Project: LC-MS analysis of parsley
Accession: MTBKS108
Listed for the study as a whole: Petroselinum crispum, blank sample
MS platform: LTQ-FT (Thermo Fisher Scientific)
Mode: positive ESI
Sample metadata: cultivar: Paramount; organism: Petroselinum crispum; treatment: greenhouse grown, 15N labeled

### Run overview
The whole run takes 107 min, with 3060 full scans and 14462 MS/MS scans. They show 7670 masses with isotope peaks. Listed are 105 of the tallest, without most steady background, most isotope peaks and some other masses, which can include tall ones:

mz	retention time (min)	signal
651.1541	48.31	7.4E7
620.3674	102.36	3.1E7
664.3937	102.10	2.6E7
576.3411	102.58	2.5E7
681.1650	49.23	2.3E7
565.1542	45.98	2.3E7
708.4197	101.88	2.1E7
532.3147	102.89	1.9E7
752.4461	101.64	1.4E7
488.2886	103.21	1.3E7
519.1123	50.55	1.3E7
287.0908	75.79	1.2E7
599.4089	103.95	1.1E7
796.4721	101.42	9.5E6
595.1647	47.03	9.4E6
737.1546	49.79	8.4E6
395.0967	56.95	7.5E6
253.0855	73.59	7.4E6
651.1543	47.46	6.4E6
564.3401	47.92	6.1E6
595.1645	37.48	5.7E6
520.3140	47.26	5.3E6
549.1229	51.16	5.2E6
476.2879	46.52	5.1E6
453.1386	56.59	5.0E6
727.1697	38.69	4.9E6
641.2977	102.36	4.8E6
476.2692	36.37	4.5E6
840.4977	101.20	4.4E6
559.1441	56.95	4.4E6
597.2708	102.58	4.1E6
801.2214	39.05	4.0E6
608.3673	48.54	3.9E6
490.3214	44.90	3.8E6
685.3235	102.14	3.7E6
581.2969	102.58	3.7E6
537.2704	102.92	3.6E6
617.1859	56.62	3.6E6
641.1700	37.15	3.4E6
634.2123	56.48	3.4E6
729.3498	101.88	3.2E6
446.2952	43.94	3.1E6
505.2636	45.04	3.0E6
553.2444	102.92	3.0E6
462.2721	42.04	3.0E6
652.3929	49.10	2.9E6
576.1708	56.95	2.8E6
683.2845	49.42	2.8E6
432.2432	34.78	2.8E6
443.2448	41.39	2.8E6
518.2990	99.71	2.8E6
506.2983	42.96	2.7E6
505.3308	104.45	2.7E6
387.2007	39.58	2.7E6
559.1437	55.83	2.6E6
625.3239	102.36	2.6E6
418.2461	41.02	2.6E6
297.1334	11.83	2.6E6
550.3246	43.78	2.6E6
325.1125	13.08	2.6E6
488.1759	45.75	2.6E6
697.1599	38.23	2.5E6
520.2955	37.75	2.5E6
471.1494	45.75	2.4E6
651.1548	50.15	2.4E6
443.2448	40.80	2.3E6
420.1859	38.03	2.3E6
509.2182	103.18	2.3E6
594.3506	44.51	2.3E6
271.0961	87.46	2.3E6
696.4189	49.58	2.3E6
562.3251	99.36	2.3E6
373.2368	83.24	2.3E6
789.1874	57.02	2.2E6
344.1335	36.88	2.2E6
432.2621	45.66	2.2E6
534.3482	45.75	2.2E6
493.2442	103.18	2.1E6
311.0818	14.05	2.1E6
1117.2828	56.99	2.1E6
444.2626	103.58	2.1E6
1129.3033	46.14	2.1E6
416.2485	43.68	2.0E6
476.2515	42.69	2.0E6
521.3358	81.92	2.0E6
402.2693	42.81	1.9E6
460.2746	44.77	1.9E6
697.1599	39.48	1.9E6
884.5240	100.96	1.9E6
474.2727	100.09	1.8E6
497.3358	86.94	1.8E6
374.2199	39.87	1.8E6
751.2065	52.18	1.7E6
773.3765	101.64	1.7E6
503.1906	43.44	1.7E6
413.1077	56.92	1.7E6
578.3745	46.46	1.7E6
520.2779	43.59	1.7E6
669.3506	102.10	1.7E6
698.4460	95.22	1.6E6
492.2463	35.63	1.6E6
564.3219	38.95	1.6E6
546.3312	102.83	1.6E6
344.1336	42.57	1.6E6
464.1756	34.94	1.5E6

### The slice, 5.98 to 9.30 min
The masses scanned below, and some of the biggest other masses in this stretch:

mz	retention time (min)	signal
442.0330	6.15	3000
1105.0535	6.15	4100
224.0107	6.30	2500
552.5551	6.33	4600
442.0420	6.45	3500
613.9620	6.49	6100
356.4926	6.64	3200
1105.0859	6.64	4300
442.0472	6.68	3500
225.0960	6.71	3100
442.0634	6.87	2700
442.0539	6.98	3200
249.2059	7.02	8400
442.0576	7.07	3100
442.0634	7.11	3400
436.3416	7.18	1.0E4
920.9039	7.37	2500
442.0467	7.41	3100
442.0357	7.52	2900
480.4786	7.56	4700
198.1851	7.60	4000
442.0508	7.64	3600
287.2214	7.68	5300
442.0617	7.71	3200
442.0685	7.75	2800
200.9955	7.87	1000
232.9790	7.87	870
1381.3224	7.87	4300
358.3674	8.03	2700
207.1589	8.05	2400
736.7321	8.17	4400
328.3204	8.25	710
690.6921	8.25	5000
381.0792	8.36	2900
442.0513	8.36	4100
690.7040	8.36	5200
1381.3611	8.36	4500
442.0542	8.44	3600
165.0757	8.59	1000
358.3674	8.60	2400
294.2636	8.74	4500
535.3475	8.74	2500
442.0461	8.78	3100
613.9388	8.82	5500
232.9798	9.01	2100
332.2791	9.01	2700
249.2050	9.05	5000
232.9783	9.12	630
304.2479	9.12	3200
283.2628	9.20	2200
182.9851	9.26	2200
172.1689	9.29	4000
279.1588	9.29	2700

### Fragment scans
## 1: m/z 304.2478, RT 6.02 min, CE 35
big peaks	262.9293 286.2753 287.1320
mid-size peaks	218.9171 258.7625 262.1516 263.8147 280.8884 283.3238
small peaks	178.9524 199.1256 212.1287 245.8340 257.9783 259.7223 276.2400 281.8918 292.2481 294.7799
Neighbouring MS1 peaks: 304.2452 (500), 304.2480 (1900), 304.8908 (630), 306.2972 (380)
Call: Ion formula probably C16H34NO4+. This ion alone may not settle the call. Much of the strong signal is not assigned to this ion.

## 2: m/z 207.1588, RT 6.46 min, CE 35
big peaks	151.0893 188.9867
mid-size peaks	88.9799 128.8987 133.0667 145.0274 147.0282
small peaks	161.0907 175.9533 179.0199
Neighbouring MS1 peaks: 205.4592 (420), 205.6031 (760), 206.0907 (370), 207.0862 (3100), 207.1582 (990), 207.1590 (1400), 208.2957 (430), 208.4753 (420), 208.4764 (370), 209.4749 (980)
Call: Ion formula probably C10H23O4+. This scan alone may not settle the call. Much of the strong signal is not assigned to this ion. The spectrum may be mixed.

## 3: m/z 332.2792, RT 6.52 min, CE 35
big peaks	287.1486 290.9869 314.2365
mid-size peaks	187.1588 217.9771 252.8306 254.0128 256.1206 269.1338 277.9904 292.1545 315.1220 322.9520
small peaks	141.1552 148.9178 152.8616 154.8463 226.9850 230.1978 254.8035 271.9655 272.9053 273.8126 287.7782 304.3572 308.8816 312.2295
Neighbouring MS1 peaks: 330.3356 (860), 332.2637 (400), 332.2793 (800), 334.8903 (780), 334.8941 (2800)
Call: Ion formula probably C18H38NO4+. Much of the strong signal is not assigned to this ion.

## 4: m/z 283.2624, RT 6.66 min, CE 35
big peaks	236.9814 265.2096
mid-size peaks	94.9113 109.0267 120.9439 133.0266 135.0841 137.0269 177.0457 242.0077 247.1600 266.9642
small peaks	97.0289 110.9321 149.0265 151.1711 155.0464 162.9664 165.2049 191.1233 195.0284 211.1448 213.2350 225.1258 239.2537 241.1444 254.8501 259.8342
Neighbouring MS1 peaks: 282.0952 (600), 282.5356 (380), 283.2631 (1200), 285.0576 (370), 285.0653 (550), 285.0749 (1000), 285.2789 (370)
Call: Ion formula C18H35O2+; adduct and structure open. This scan alone may not settle the call. Much of the strong signal is not assigned to this ion.

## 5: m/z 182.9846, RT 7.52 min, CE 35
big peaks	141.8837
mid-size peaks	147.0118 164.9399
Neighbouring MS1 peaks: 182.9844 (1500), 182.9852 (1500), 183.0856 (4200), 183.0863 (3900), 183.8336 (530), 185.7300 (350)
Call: Likely inorganic or metal-containing ion. The spectrum may be mixed.

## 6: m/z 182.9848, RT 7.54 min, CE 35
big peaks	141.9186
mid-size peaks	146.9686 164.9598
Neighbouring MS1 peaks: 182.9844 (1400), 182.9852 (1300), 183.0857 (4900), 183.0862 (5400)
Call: Likely inorganic or metal-containing ion. The spectrum may be mixed.

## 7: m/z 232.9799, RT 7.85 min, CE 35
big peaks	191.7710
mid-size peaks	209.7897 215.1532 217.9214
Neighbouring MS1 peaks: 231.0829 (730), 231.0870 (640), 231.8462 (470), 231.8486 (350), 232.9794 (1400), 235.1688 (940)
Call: Likely inorganic or metal-containing ion.

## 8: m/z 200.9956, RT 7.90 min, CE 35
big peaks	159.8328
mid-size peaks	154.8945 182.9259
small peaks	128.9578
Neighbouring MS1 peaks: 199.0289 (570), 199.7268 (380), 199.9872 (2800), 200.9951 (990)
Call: Likely inorganic or metal-containing ion.

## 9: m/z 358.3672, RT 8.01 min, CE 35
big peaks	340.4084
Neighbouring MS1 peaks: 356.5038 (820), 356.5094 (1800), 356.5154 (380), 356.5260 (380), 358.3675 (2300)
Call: Ion formula probably C22H48NO2+. Much of the strong signal is not assigned to this ion.

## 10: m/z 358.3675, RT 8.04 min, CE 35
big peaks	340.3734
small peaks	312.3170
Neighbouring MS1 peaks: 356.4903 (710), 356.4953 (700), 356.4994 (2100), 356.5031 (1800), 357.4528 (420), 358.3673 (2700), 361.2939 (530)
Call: Ion formula probably C22H48NO2+. Much of the strong signal is not assigned to this ion.

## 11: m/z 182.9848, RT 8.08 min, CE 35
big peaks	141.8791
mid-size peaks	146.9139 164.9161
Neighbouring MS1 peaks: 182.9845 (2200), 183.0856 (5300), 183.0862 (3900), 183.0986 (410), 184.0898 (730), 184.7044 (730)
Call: Likely inorganic or metal-containing ion. The spectrum may be mixed.

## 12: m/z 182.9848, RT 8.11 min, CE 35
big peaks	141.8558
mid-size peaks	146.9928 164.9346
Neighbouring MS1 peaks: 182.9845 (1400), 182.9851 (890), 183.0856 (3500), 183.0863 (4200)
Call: Likely inorganic or metal-containing ion. The spectrum may be mixed.

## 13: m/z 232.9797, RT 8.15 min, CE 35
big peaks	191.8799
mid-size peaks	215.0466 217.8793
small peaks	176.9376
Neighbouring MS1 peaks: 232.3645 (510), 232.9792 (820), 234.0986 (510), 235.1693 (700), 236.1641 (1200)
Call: Likely inorganic or metal-containing ion.

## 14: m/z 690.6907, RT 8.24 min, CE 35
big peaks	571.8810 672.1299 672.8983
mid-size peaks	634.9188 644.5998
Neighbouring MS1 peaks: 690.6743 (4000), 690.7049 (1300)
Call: Likely inorganic or metal-containing ion.

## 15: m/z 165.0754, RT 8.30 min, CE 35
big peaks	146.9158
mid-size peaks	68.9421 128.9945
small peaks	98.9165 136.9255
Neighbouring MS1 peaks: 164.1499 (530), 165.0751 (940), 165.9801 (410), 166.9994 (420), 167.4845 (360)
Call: Ion formula probably C6H13O5+. Much of the strong signal is not assigned to this ion.

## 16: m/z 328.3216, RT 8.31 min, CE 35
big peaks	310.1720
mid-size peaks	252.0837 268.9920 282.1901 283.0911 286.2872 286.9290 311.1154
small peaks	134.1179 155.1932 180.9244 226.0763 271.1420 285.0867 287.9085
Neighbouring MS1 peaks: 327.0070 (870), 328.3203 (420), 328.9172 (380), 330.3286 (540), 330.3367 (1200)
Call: Ion formula probably C20H42NO2+. Much of the strong signal is not assigned to this ion.

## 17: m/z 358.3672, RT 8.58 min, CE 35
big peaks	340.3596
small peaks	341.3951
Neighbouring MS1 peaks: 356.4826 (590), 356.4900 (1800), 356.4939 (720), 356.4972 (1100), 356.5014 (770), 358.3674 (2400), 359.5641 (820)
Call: Ion formula probably C22H48NO2+.

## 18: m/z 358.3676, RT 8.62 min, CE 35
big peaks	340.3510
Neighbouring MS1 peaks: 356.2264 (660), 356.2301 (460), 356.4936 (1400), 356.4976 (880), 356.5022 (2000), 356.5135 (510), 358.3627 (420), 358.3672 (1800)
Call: Ion formula probably C22H48NO2+. Much of the strong signal is not assigned to this ion.

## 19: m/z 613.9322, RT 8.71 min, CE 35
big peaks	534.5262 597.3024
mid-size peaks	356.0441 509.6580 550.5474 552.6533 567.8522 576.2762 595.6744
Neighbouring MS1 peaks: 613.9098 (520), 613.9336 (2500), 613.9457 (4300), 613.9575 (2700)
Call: Likely inorganic or metal-containing ion. The spectrum may be mixed.

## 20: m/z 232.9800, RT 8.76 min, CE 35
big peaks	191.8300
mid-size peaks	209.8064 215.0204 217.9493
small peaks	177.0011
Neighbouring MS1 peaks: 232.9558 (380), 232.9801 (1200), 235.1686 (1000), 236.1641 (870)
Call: Likely inorganic or metal-containing ion.

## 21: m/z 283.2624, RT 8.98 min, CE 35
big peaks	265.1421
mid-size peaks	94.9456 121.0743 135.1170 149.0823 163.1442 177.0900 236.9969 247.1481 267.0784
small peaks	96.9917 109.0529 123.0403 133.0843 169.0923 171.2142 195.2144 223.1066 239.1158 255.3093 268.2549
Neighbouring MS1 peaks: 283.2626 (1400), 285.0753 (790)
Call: Ion formula probably C18H35O2+. This spectrum alone may not be enough to confirm it. Much of the strong signal is not assigned to this ion.

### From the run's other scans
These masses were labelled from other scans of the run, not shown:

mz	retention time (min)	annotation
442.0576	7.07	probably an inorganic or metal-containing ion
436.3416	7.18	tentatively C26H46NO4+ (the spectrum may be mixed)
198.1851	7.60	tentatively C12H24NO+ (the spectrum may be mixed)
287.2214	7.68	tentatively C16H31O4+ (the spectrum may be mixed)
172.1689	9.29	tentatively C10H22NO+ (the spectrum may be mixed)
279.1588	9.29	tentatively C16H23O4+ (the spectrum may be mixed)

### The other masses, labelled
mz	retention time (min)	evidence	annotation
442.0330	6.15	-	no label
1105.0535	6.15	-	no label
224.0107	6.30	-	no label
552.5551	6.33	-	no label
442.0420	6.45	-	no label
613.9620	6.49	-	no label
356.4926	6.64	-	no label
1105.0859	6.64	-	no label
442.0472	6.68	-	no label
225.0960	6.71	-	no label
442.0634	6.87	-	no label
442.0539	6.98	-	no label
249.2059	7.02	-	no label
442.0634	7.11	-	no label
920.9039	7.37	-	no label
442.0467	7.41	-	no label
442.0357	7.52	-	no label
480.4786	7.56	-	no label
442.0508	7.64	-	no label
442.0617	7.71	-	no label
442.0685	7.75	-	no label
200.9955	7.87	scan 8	probably an inorganic or metal-containing ion
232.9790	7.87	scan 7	probably an inorganic or metal-containing ion
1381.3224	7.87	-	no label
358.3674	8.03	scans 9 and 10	tentatively C22H48NO2+ (the spectrum may be mixed)
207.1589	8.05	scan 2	tentatively C10H23O4+ (the spectrum may be mixed)
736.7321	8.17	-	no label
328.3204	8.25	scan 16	tentatively C20H42NO2+ (the spectrum may be mixed)
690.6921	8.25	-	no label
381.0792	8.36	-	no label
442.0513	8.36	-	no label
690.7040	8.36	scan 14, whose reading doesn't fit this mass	no label
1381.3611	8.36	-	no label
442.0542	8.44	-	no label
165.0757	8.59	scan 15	tentatively C6H13O5+ (the spectrum may be mixed)
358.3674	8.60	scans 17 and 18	tentatively C22H48NO2+
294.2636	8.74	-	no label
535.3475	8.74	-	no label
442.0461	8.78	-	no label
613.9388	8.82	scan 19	probably an inorganic or metal-containing ion
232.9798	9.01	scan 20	probably an inorganic or metal-containing ion
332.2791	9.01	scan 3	tentatively C18H38NO4+ (the spectrum may be mixed)
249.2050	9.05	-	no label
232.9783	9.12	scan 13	probably an inorganic or metal-containing ion
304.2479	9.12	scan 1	tentatively C16H34NO4+ (the spectrum may be mixed)
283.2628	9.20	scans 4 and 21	probably C18H35O2+ (the spectrum may be mixed)
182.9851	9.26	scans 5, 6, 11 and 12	probably an inorganic or metal-containing ion